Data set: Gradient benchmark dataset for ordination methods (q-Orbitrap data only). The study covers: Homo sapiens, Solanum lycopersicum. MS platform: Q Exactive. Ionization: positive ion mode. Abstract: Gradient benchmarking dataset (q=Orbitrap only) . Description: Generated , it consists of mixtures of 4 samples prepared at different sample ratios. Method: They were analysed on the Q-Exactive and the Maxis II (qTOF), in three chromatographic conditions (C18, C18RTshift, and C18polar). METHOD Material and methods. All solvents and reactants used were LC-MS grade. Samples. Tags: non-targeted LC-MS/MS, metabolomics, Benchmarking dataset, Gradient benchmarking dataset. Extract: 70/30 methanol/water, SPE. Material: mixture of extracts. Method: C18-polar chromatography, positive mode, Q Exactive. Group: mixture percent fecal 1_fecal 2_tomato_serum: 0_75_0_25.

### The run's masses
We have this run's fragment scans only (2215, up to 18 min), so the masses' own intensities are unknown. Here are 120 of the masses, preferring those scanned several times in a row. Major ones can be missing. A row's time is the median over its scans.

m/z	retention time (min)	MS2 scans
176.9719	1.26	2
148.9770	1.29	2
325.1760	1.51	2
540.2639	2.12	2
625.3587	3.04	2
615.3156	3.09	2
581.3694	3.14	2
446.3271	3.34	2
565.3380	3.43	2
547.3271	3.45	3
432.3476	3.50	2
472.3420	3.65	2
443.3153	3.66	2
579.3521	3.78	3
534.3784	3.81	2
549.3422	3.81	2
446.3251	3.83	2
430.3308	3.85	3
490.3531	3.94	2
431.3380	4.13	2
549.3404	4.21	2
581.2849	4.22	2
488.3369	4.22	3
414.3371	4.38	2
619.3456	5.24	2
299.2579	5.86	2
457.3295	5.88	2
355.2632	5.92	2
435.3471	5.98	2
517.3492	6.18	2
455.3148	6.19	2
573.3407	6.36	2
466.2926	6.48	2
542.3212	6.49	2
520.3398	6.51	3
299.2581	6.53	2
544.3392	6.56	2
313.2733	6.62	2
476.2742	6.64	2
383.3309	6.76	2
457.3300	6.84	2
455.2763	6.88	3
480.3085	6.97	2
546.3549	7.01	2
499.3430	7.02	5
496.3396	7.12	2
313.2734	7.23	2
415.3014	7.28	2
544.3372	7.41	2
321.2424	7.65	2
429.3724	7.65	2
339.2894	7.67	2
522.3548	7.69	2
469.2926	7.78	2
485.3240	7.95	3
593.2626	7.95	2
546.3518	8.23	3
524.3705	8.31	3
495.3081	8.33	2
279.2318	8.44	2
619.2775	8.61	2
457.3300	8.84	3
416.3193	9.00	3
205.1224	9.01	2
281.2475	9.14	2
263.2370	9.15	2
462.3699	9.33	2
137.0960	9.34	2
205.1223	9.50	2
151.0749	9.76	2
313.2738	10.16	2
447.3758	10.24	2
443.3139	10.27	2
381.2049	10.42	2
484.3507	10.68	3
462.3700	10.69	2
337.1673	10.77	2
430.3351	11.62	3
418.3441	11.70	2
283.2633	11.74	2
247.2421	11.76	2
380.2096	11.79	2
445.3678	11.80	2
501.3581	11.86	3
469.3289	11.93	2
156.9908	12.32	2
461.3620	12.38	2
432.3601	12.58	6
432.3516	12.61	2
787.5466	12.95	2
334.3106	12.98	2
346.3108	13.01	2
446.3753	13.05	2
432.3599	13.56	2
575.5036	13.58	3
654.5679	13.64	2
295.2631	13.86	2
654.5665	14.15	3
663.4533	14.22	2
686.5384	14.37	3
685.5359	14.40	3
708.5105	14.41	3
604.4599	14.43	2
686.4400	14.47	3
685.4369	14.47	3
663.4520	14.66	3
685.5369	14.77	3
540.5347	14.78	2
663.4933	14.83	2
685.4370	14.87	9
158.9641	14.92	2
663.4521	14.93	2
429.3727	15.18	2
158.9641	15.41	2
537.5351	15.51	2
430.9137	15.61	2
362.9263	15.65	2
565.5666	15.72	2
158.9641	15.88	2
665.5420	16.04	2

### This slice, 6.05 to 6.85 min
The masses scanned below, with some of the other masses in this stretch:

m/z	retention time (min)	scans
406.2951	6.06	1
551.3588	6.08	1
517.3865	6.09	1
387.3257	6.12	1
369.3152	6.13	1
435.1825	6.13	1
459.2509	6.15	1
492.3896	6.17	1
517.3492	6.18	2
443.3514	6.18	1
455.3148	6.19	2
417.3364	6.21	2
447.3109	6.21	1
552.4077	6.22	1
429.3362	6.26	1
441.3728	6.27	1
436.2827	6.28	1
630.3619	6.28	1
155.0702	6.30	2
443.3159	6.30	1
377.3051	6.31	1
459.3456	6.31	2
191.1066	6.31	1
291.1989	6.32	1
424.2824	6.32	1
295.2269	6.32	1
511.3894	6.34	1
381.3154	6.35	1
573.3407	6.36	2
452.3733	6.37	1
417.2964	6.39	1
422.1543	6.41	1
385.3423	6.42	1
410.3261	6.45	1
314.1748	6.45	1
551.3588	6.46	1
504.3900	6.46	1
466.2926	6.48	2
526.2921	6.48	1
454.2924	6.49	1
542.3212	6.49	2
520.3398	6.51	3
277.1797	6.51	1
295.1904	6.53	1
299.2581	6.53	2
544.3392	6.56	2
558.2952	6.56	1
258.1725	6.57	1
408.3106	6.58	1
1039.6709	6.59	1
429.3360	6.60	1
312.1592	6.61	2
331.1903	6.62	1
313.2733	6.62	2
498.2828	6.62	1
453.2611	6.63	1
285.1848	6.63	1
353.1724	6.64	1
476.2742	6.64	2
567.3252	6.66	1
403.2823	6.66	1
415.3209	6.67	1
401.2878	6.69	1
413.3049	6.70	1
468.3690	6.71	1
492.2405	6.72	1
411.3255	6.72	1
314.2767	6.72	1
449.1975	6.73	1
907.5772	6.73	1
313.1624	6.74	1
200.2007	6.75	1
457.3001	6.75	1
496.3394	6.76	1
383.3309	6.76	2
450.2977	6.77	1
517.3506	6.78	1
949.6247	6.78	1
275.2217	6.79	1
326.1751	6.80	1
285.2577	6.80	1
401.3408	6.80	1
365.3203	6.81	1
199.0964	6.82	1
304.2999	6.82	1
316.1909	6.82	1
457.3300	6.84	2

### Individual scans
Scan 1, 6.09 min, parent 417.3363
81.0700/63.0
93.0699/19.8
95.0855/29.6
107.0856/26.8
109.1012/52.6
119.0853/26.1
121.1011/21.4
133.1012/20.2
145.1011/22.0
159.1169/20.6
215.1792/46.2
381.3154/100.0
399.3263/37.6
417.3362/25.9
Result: Composition C27H45O3+; not identified further. Class: Steroids and steroid derivatives.
Peak formulas, by exact mass:
  81.0700 = C6H9+
  93.0699 = C7H9+
  95.0855 = C7H11+
  107.0856 = C8H11+
  109.1012 = C8H13+
  119.0853 = C9H11+
  121.1011 = C9H13+
  133.1012 = C10H13+
  145.1011 = C11H13+
  159.1169 = C12H15+
  215.1792 = C16H23+
  381.3154 = C27H41O+
  399.3263 = C27H43O2+
  417.3362 = C27H45O3+ precursor

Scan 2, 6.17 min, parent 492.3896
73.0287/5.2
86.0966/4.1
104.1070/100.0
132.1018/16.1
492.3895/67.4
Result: Fragments with one fitting formula: 132.1018 C6H14NO2+, 104.1070 C5H14NO+, 73.0287 C3H5O2+. Often a marker: 104.1070 (choline); isomers are possible. Ranked ion formulas (unconfirmed): C26H54NO7+ 0.89. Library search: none.

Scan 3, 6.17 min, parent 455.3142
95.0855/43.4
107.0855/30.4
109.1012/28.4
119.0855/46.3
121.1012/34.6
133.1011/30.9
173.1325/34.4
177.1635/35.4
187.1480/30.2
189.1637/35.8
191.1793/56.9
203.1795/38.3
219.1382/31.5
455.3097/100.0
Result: Ranked ion formulas (unconfirmed): C29H43O4+ 0.66. Assuming C29H43O4+: peaks explained: 219.1382 C14H19O2+, 203.1795 C15H23+, 191.1793 C14H23+, 189.1637 C14H21+, 187.1480 C14H19+, 177.1635 C13H21+, 173.1325 C13H17+, 133.1011 C10H13+, 121.1012 C9H13+, 119.0855 C9H11+, 109.1012 C8H13+, 107.0855 C8H11+, 95.0855 C7H11+. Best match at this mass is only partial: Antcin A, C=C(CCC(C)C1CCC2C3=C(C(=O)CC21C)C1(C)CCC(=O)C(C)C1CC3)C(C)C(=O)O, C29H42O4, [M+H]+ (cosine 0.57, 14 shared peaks).

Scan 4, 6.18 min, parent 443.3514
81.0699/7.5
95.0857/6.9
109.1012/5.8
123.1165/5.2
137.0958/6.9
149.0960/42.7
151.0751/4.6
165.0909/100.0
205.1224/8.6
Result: Composition C29H47O3+; not identified further. Class: Prenol lipids.
Peak formulas, by exact mass:
  81.0699 = C6H9+
  95.0857 = C7H11+
  109.1012 = C8H13+
  123.1165 = C9H15+
  137.0958 = C9H13O+
  149.0960 = C10H13O+
  151.0751 = C9H11O2+
  165.0909 = C10H13O2+
  205.1224 = C13H17O2+

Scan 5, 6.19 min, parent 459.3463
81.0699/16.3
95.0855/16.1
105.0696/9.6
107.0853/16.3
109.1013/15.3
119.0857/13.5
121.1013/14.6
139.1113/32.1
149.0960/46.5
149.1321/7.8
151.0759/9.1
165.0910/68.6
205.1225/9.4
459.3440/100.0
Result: Tentative composition C29H47O4+. Class: Prenol lipids.
Peak formulas, by exact mass:
  81.0699 = C6H9+
  95.0855 = C7H11+
  105.0696 = C8H9+
  107.0853 = C8H11+
  109.1013 = C8H13+
  119.0857 = C9H11+
  121.1013 = C9H13+
  139.1113 = C9H15O+
  149.0960 = C10H13O+
  149.1321 = C11H17+
  151.0759 = C9H11O2+
  165.0910 = C10H13O2+
  205.1225 = C13H17O2+
  459.3440 = C29H47O4+ precursor

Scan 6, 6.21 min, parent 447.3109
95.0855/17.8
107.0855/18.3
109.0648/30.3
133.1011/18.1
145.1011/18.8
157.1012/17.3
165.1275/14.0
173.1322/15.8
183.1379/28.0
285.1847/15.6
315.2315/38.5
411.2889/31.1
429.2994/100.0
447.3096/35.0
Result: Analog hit: Hecogenin | CC1CCC2(OC1)OC1CC3C4CCC5CC(O)CCC5(C)C4CC(=O)C3(C)C1C2C | [M+H]+ | delta +15.9949 | +O. Formula C27H42O5, [M+H]+. Treat the relationship as a lead only.
Peak formulas, by exact mass:
  95.0855 = C7H11+
  107.0855 = C8H11+
  109.0648 = C7H9O+
  133.1011 = C10H13+
  145.1011 = C11H13+
  157.1012 = C12H13+
  173.1322 = C13H17+
  285.1847 = C19H25O2+
  315.2315 = C21H31O2+
  411.2889 = C27H39O3+
  429.2994 = C27H41O4+
  447.3096 = C27H43O5+ precursor

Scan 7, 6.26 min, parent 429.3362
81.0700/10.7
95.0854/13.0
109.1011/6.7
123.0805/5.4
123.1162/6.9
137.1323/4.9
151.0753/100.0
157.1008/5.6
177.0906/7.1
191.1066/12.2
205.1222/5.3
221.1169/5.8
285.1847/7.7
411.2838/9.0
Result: Composition C28H45O3+; not identified further. Class: Prenol lipids.
Peak formulas, by exact mass:
  81.0700 = C6H9+
  95.0854 = C7H11+
  109.1011 = C8H13+
  123.0805 = C8H11O+
  123.1162 = C9H15+
  137.1323 = C10H17+
  151.0753 = C9H11O2+
  157.1008 = C12H13+
  177.0906 = C11H13O2+
  191.1066 = C12H15O2+
  205.1222 = C13H17O2+
  221.1169 = C13H17O3+
  285.1847 = C19H25O2+

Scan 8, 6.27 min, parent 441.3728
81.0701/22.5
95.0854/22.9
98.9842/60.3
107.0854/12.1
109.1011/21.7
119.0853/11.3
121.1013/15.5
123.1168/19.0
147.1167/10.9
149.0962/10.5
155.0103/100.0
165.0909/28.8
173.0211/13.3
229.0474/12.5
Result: Fragments with one fitting formula: 149.0962 C10H13O+, 147.1167 C11H15+, 123.1168 C9H15+, 121.1013 C9H13+, 119.0853 C9H11+, 109.1011 C8H13+, 107.0854 C8H11+, 95.0854 C7H11+, 81.0701 C6H9+. No formula scored well. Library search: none.

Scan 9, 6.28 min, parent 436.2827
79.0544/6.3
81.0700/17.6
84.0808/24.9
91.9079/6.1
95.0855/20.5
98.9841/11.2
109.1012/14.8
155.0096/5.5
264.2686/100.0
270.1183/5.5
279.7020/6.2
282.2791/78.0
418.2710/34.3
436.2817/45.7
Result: Tentatively the lipid LPE O-16:2 (C21H42NO6P, [M+H]+).
Peak formulas, by exact mass:
  79.0544 = C6H7+
  81.0700 = C6H9+
  84.0808 = C5H10N+
  95.0855 = C7H11+
  98.9841 = H4O4P+
  109.1012 = C8H13+
  155.0096 = C3H8O5P+
  264.2686 = C18H34N+
  282.2791 = C18H36NO+
  418.2710 = C21H41NO5P+
  436.2817 = C21H43NO6P+ precursor

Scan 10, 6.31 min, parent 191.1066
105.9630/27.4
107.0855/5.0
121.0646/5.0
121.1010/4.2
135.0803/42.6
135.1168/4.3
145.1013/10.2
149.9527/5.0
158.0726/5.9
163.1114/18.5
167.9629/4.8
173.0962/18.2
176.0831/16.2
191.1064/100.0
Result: C12H15O2+; most likely C12H14O2 as [M+H]+. No structure assigned.
Peak formulas, by exact mass:
  107.0855 = C8H11+
  121.0646 = C8H9O+
  121.1010 = C9H13+
  135.0803 = C9H11O+
  135.1168 = C10H15+
  145.1013 = C11H13+
  158.0726 = C11H10O+•
  163.1114 = C11H15O+
  173.0962 = C12H13O+
  176.0831 = C11H12O2+•
  191.1064 = C12H15O2+ precursor

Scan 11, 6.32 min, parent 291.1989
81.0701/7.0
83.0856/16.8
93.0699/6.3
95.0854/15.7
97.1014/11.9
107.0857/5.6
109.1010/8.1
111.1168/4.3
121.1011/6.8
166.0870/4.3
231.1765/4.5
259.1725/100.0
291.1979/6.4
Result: Precursor loses CH4O to 259.1725. Ranked ion formulas (unconfirmed): C15H31O3S+ 0.61. If right, neutral C15H30O3S, [M+H]+. Assuming C15H31O3S+: assigned product ions: 259.1725 C14H27O2S+, 121.1011 C9H13+, 111.1168 C8H15+, 109.1010 C8H13+, 107.0857 C8H11+, 97.1014 C7H13+, 95.0854 C7H11+, 93.0699 C7H9+, 83.0856 C6H11+, 81.0701 C6H9+. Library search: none.

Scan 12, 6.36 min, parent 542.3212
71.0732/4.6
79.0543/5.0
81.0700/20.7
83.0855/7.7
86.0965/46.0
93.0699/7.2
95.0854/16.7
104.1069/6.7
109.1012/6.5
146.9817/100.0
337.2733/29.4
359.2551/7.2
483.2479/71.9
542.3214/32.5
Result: C26H50NNaO7P+; most likely C26H50NO7P as [M+Na]+. No structure assigned.
Peak formulas, by exact mass:
  79.0543 = C6H7+
  81.0700 = C6H9+
  83.0855 = C6H11+
  86.0965 = C5H12N+
  93.0699 = C7H9+
  95.0854 = C7H11+
  104.1069 = C5H14NO+
  109.1012 = C8H13+
  146.9817 = C2H5NaO4P+
  337.2733 = C21H37O3+
  359.2551 = C21H36NaO3+
  483.2479 = C23H41NaO7P+
  542.3214 = C26H50NNaO7P+ precursor

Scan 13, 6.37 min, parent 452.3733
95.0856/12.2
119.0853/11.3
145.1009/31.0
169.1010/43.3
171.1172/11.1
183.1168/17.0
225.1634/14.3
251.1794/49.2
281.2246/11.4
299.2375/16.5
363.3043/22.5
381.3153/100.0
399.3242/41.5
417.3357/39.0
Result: C27H50NO4+; most likely C27H46O4 as [M+NH4]+. No structure assigned.
Structure candidates for C27H46O4 [M+NH4]+, most likely first:
  CC(CO)CCCC(C)C1CCC2C3C(O)C=C4CC(O)CCC4(C)C3CC(O)C12C (8%)
  5-Cholestene-3beta,7alpha,12alpha,25-tetrol, CC(CCCC(C)(C)O)C1CCC2C3C(O)C=C4CC(O)CCC4(C)C3CC(O)C12C (5%)
  not listed (87%)
Peak formulas, by exact mass:
  95.0856 = C7H11+
  119.0853 = C9H11+
  145.1009 = C11H13+
  169.1010 = C13H13+
  171.1172 = C13H15+
  183.1168 = C14H15+
  225.1634 = C17H21+
  363.3043 = C27H39+
  381.3153 = C27H41O+
  399.3242 = C27H43O2+
  417.3357 = C27H45O3+

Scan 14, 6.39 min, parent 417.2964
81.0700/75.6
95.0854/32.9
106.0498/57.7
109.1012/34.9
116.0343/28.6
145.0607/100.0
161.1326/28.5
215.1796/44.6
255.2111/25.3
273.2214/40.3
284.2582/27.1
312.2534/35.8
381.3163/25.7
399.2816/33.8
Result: C21H41N2O6+; most likely C21H40N2O6 as [M+H]+. No structure assigned. Class: Carboxylic acids and derivatives. A better scan would help confirm this.
Structure candidates for C21H40N2O6 [M+H]+, most likely first:
  CCCCCCCCCCCCCC(O)CC(=O)NCC(=O)NC(CO)C(=O)O (in silico) (12%)
  CC(C)CCCCCCCCCCC(O)CC(=O)NCC(=O)NC(CO)C(=O)O (in silico) (5%)
  not listed (83%)
Peak formulas, by exact mass:
  81.0700 = C6H9+
  95.0854 = C7H11+
  106.0498 = C3H8NO3+
  109.1012 = C8H13+
  116.0343 = C4H6NO3+
  145.0607 = C5H9N2O3+
  161.1326 = C12H17+
  215.1796 = C16H23+
  255.2111 = C19H27+
  273.2214 = C19H29O+
  284.2582 = C17H34NO2+
  312.2534 = C18H34NO3+

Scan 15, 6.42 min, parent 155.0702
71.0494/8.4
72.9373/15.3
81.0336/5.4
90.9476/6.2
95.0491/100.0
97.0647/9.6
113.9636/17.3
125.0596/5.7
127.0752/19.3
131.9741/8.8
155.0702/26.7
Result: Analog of 3,4-Dimethoxy-5-hydroxybenzaldehyde (COc1cc(C=O)cc(O)c1OC); mass difference -27.9949, -CO. That gives C8H10O3 ([M+H]+). The scaffold is a hypothesis.
Peak formulas, by exact mass:
  95.0491 = C6H7O+
  127.0752 = C7H11O2+
  155.0702 = C8H11O3+ precursor

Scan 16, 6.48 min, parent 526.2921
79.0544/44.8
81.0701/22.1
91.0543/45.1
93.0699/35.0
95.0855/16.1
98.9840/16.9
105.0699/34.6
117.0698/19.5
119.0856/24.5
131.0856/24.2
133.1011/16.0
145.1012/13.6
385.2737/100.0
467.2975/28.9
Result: LPE 22:6, C27H44NO7P, [M+H]+; lysophosphatidylethanolamine by its class-specific fragments. Double-bond position and branching are not determined.
Peak formulas, by exact mass:
  79.0544 = C6H7+
  81.0701 = C6H9+
  91.0543 = C7H7+
  93.0699 = C7H9+
  95.0855 = C7H11+
  98.9840 = H4O4P+
  105.0699 = C8H9+
  117.0698 = C9H9+
  119.0856 = C9H11+
  131.0856 = C10H11+
  133.1011 = C10H13+
  145.1012 = C11H13+
  385.2737 = C25H37O3+

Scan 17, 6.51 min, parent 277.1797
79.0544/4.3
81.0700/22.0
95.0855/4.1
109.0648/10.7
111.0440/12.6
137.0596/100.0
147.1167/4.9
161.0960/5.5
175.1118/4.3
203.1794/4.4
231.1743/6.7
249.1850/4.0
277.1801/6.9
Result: Composition C17H25O3+; not identified further.
Peak formulas, by exact mass:
  79.0544 = C6H7+
  81.0700 = C6H9+
  95.0855 = C7H11+
  109.0648 = C7H9O+
  111.0440 = C6H7O2+
  137.0596 = C8H9O2+
  147.1167 = C11H15+
  161.0960 = C11H13O+
  175.1118 = C12H15O+
  203.1794 = C15H23+
  231.1743 = C16H23O+
  249.1850 = C16H25O2+
  277.1801 = C17H25O3+ precursor

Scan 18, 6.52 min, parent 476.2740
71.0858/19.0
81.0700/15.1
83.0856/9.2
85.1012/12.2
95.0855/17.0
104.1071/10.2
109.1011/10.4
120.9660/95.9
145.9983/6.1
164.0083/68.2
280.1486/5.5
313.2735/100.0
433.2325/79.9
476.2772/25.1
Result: C21H44NNaO7P+; most likely C21H44NO7P as [M+Na]+. No structure assigned. Class: Glycerophospholipids.
Peak formulas, by exact mass:
  71.0858 = C5H11+
  81.0700 = C6H9+
  83.0856 = C6H11+
  85.1012 = C6H13+
  95.0855 = C7H11+
  104.1071 = C5H14NO+
  109.1011 = C8H13+
  145.9983 = C2H6NNaO3P+
  164.0083 = C2H8NNaO4P+
  313.2735 = C19H37O3+
  433.2325 = C19H39NaO7P+
  476.2772 = C21H44NNaO7P+ precursor

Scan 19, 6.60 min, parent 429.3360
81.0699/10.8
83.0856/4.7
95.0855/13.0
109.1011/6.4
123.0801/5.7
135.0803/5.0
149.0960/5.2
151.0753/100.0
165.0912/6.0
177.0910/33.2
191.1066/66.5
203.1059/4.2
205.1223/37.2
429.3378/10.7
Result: Composition C28H45O3+; not identified further. Class: Prenol lipids.
Peak formulas, by exact mass:
  81.0699 = C6H9+
  83.0856 = C6H11+
  95.0855 = C7H11+
  109.1011 = C8H13+
  123.0801 = C8H11O+
  135.0803 = C9H11O+
  149.0960 = C10H13O+
  151.0753 = C9H11O2+
  165.0912 = C10H13O2+
  177.0910 = C11H13O2+
  191.1066 = C12H15O2+
  203.1059 = C13H15O2+
  205.1223 = C13H17O2+
  429.3378 = C28H45O3+ precursor

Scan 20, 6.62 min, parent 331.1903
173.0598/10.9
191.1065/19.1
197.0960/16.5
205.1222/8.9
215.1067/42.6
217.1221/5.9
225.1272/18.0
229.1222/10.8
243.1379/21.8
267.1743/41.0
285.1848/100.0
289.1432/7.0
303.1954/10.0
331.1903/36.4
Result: [M+H]+, C20H26O4, CC(C)c1cc2c(c(O)c1O)C13CCCC(C)(C)C1CC2OC3=O, carnosol [level 2] A positional isomer or stereoisomer could give the same spectrum.
Peak formulas, by exact mass:
  173.0598 = C11H9O2+
  191.1065 = C12H15O2+
  197.0960 = C14H13O+
  205.1222 = C13H17O2+
  215.1067 = C14H15O2+
  217.1221 = C14H17O2+
  225.1272 = C16H17O+
  229.1222 = C15H17O2+
  243.1379 = C16H19O2+
  267.1743 = C19H23O+
  285.1848 = C19H25O2+
  289.1432 = C17H21O4+
  303.1954 = C19H27O3+
  331.1903 = C20H27O4+ precursor

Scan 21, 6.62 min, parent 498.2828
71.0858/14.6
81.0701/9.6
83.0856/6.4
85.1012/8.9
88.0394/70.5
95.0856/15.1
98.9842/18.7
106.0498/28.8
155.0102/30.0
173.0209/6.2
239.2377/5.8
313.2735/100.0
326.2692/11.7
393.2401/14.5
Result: Tentatively the lipid LPS 16:0 (C22H44NO9P, [M+H]+).
Peak formulas, by exact mass:
  71.0858 = C5H11+
  81.0701 = C6H9+
  83.0856 = C6H11+
  85.1012 = C6H13+
  88.0394 = C3H6NO2+
  95.0856 = C7H11+
  98.9842 = H4O4P+
  106.0498 = C3H8NO3+
  155.0102 = C3H8O5P+
  173.0209 = C3H10O6P+
  239.2377 = C16H31O+
  313.2735 = C19H37O3+
  326.2692 = C19H36NO3+
  393.2401 = C19H38O6P+

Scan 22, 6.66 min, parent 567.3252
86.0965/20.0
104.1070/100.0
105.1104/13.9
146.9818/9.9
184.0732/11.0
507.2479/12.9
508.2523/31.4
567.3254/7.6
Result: Tentative composition C28H50NNaO7P+. What was isolated is the M+1 isotope of that ion.

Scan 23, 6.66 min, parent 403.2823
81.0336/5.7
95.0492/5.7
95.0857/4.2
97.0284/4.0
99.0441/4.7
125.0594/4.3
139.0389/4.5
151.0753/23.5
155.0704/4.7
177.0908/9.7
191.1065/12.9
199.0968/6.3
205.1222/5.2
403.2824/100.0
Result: Fragments with one fitting formula: 155.0704 C8H11O3+, 139.0389 C7H7O3+, 125.0594 C7H9O2+, 99.0441 C5H7O2+, 97.0284 C5H5O2+, 95.0857 C7H11+, 95.0492 C6H7O+, 81.0336 C5H5O+. Ranked ion formulas (unconfirmed): C23H40NaO4+ 0.10. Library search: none.

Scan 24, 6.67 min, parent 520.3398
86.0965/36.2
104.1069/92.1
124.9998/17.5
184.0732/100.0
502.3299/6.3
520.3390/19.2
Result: This mass peaks at the same time as that of scan 12, and the two masses fit one molecule, C26H50NO7P, as [M+Na]+ there and [M+H]+ here. Lipid: LPC 18:2 (C26H50NO7P, [M+H]+).
Peak formulas, by exact mass:
  86.0965 = C5H12N+
  104.1069 = C5H14NO+
  124.9998 = C2H6O4P+
  184.0732 = C5H15NO4P+
  502.3299 = C26H49NO6P+
  520.3390 = C26H51NO7P+ precursor

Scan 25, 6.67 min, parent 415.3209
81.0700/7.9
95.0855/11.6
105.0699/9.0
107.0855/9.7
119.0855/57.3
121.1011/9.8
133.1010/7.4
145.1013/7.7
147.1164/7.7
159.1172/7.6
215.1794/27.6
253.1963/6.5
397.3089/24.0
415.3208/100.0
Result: Composition C27H43O3+; not identified further. Possibly formed in the source.
Peak formulas, by exact mass:
  81.0700 = C6H9+
  95.0855 = C7H11+
  105.0699 = C8H9+
  107.0855 = C8H11+
  119.0855 = C9H11+
  121.1011 = C9H13+
  133.1010 = C10H13+
  145.1013 = C11H13+
  147.1164 = C11H15+
  159.1172 = C12H15+
  215.1794 = C16H23+
  397.3089 = C27H41O2+
  415.3208 = C27H43O3+ precursor

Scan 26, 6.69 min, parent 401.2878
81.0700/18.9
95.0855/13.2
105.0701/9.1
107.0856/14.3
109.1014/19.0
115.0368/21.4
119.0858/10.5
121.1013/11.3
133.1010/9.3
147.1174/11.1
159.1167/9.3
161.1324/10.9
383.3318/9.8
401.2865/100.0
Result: Tentative composition C20H42NaO6+. The call may need more than this one scan.
Peak formulas, by exact mass:
  81.0700 = C6H9+
  95.0855 = C7H11+
  105.0701 = C8H9+
  107.0856 = C8H11+
  109.1014 = C8H13+
  115.0368 = C3H8NaO3+
  119.0858 = C9H11+
  121.1013 = C9H13+
  133.1010 = C10H13+
  147.1174 = C11H15+
  159.1167 = C12H15+
  161.1324 = C12H17+
  401.2865 = C20H42NaO6+ precursor

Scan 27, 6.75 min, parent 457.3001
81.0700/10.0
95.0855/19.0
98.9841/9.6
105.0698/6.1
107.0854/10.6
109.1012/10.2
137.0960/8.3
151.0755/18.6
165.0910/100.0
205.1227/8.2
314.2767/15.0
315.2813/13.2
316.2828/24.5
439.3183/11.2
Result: Fragments with one fitting formula: 151.0755 C9H11O2+, 137.0960 C9H13O+, 109.1012 C8H13+, 107.0854 C8H11+, 105.0698 C8H9+, 95.0855 C7H11+, 81.0700 C6H9+. No formula scored well. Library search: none.

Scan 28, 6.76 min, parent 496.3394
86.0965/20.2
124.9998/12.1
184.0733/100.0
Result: Level 3: LPC 16:0 | C24H50NO7P | [M+H]+.
Peak formulas, by exact mass:
  86.0965 = C5H12N+
  124.9998 = C2H6O4P+
  184.0733 = C5H15NO4P+

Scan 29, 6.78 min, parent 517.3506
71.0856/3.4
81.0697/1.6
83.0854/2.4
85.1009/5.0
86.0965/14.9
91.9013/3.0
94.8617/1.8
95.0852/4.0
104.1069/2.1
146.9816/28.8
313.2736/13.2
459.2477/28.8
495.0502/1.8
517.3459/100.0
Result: Fragments with one fitting formula: 104.1069 C5H14NO+, 95.0852 C7H11+, 86.0965 C5H12N+, 85.1009 C6H13+, 83.0854 C6H11+, 81.0697 C6H9+, 71.0856 C5H11+. Often a marker: 86.0965 (leucine or isoleucine immonium); isomers are possible. No formula scored well. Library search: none.

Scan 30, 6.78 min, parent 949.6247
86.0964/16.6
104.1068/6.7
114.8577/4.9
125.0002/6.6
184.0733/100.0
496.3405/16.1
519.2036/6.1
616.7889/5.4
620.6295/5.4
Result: Fragments with one fitting formula: 104.1068 C5H14NO+, 86.0964 C5H12N+. No formula scored well. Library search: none.

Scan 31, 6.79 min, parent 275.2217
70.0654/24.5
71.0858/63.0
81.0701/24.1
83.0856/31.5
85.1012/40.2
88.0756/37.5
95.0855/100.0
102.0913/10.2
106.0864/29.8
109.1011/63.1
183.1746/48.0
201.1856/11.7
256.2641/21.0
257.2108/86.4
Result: Precursor loses H2O to 257.2108. Fragments with one fitting formula: 85.1012 C6H13+, 83.0856 C6H11+, 71.0858 C5H11+, 70.0654 C4H8N+. Often a marker: 70.0654 (proline immonium); isomers are possible. No formula scored well. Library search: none.

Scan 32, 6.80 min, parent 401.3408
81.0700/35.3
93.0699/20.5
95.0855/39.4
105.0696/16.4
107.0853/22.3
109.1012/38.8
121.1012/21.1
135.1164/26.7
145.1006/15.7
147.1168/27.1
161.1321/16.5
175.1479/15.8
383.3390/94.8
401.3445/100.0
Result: Fragments with one fitting formula: 161.1321 C12H17+, 147.1168 C11H15+, 145.1006 C11H13+, 135.1164 C10H15+, 121.1012 C9H13+, 109.1012 C8H13+, 107.0853 C8H11+, 105.0696 C8H9+, 95.0855 C7H11+, 93.0699 C7H9+, 81.0700 C6H9+. No formula scored well. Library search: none.

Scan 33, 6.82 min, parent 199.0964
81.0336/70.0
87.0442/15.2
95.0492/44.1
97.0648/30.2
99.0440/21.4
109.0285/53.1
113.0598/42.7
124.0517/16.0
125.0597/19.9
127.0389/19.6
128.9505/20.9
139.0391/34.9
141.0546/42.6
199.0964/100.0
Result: C10H15O4+; most likely C10H14O4 as [M+H]+. No structure assigned.
Structure candidates for C10H14O4 [M+H]+, most likely first:
  2-[5-(methoxymethyl)furan-2-yl]-1,3-dioxane, COCc1ccc(C2OCCCO2)o1 (12%)
  not listed (88%)
Peak formulas, by exact mass:
  81.0336 = C5H5O+
  87.0442 = C4H7O2+
  95.0492 = C6H7O+
  97.0648 = C6H9O+
  99.0440 = C5H7O2+
  109.0285 = C6H5O2+
  113.0598 = C6H9O2+
  124.0517 = C7H8O2+•
  125.0597 = C7H9O2+
  127.0389 = C6H7O3+
  139.0391 = C7H7O3+
  141.0546 = C7H9O3+
  199.0964 = C10H15O4+ precursor

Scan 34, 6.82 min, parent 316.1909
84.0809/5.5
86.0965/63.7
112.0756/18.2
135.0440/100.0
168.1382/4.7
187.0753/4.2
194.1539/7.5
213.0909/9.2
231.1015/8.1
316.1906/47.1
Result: C19H25NO3, [M+H]+: piperettine or an isomer (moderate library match). O=C(CCCCC=Cc1ccc2c(c1)OCO2)N1CCCCC1. Compound class: Organoheterocyclic compounds > Benzodioxoles.
Peak formulas, by exact mass:
  84.0809 = C5H10N+
  86.0965 = C5H12N+
  112.0756 = C6H10NO+
  135.0440 = C8H7O2+
  187.0753 = C12H11O2+
  194.1539 = C12H20NO+
  213.0909 = C14H13O2+
  231.1015 = C14H15O3+
  316.1906 = C19H26NO3+ precursor

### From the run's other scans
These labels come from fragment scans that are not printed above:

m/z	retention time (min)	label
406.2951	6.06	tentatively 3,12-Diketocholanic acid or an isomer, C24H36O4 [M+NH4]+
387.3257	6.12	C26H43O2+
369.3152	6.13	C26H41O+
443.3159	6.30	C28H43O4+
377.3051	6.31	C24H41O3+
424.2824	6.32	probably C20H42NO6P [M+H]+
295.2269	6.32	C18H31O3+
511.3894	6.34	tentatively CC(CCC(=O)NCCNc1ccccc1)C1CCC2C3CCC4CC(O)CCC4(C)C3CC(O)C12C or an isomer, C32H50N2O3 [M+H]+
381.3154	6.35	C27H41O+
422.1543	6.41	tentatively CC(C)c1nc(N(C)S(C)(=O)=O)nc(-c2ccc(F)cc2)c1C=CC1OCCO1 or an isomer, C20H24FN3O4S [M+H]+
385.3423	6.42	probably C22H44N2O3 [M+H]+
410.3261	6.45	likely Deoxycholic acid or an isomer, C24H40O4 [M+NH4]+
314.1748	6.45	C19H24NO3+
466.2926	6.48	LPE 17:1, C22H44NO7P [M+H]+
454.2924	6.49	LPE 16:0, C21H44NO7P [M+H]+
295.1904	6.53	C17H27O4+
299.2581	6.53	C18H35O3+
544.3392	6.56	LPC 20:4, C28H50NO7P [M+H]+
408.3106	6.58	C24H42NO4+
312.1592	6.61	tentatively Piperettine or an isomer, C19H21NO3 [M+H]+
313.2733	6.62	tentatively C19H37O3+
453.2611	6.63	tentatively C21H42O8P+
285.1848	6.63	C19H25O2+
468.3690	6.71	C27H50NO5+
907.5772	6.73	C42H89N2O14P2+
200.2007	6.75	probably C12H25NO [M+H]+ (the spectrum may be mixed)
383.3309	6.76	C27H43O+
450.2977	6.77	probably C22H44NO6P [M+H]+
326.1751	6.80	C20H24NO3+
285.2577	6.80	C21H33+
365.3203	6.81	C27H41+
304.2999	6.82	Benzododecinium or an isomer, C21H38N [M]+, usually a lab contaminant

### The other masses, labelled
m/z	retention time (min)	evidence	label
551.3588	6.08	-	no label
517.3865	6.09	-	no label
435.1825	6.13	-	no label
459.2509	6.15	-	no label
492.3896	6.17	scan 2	no label
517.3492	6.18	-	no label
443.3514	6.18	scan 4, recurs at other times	C29H47O3+ (perhaps background, or a peak's tail)
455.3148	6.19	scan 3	no label
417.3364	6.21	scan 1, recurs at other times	C27H45O3+ (perhaps background, or a peak's tail)
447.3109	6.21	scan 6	probably C27H42O5 [M+H]+
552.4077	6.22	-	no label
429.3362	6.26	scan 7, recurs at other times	C28H45O3+ (perhaps background, or a peak's tail)
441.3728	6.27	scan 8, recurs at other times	no label (perhaps background, or a peak's tail)
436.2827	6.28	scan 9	tentatively LPE O-16:2, C21H42NO6P [M+H]+
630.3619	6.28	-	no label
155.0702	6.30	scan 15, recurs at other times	probably C8H10O3 [M+H]+ (perhaps background, or a peak's tail)
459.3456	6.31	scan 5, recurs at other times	tentatively C29H47O4+ (perhaps background, or a peak's tail)
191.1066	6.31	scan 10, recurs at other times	probably C12H14O2 [M+H]+ (perhaps background, or a peak's tail)
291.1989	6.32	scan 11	no label
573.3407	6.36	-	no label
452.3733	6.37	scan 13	probably C27H46O4 [M+NH4]+
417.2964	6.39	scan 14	probably C21H40N2O6 [M+H]+
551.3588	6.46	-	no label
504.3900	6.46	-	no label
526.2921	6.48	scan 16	LPE 22:6, C27H44NO7P [M+H]+
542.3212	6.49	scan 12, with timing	probably [M+Na]+ of the molecule that gives 520.3398 (LPC 18:2)
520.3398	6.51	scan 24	LPC 18:2, C26H50NO7P [M+H]+
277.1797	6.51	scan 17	C17H25O3+
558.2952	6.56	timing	probably [M+K]+ of the molecule that gives 520.3398 (LPC 18:2)
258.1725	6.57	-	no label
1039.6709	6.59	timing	probably [2M+H]+ of the molecule that gives 520.3398 (LPC 18:2)
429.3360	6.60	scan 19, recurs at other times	C28H45O3+ (perhaps background, or a peak's tail)
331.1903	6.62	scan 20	putatively carnosol, C20H26O4 [M+H]+
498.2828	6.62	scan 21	tentatively LPS 16:0, C22H44NO9P [M+H]+
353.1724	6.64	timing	probably [M+Na]+ of the molecule that gives 331.1903 (putatively carnosol)
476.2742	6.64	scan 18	probably C21H44NO7P [M+Na]+
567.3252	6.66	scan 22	perhaps an isotope peak of C28H50NNaO7P+
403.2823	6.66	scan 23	no label
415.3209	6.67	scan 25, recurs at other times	C27H43O3+ (perhaps background, or a peak's tail)
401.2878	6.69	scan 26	tentatively C20H42NaO6+
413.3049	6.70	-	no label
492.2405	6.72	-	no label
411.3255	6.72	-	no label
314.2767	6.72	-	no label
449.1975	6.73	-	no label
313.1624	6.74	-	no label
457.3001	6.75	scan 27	no label
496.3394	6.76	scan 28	LPC 16:0, C24H50NO7P [M+H]+
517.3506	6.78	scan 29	no label
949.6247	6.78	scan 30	no label
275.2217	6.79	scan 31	no label
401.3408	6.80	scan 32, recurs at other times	no label (perhaps background, or a peak's tail)
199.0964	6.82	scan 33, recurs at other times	probably C10H14O4 [M+H]+ (perhaps background, or a peak's tail)
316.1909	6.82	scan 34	tentatively piperettine or an isomer, C19H25NO3 [M+H]+
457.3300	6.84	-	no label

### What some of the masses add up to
- At 6.51 min, 4 masses probably come from one molecule, LPC 18:2 (C26H50NO7P): 520.3398 [M+H]+, 542.3212 [M+Na]+, 558.2952 [M+K]+ and 1039.6709 [2M+H]+.
- At 6.62 min, 2 masses probably come from one molecule, putatively carnosol (C20H26O4): 331.1903 [M+H]+ and 353.1724 [M+Na]+.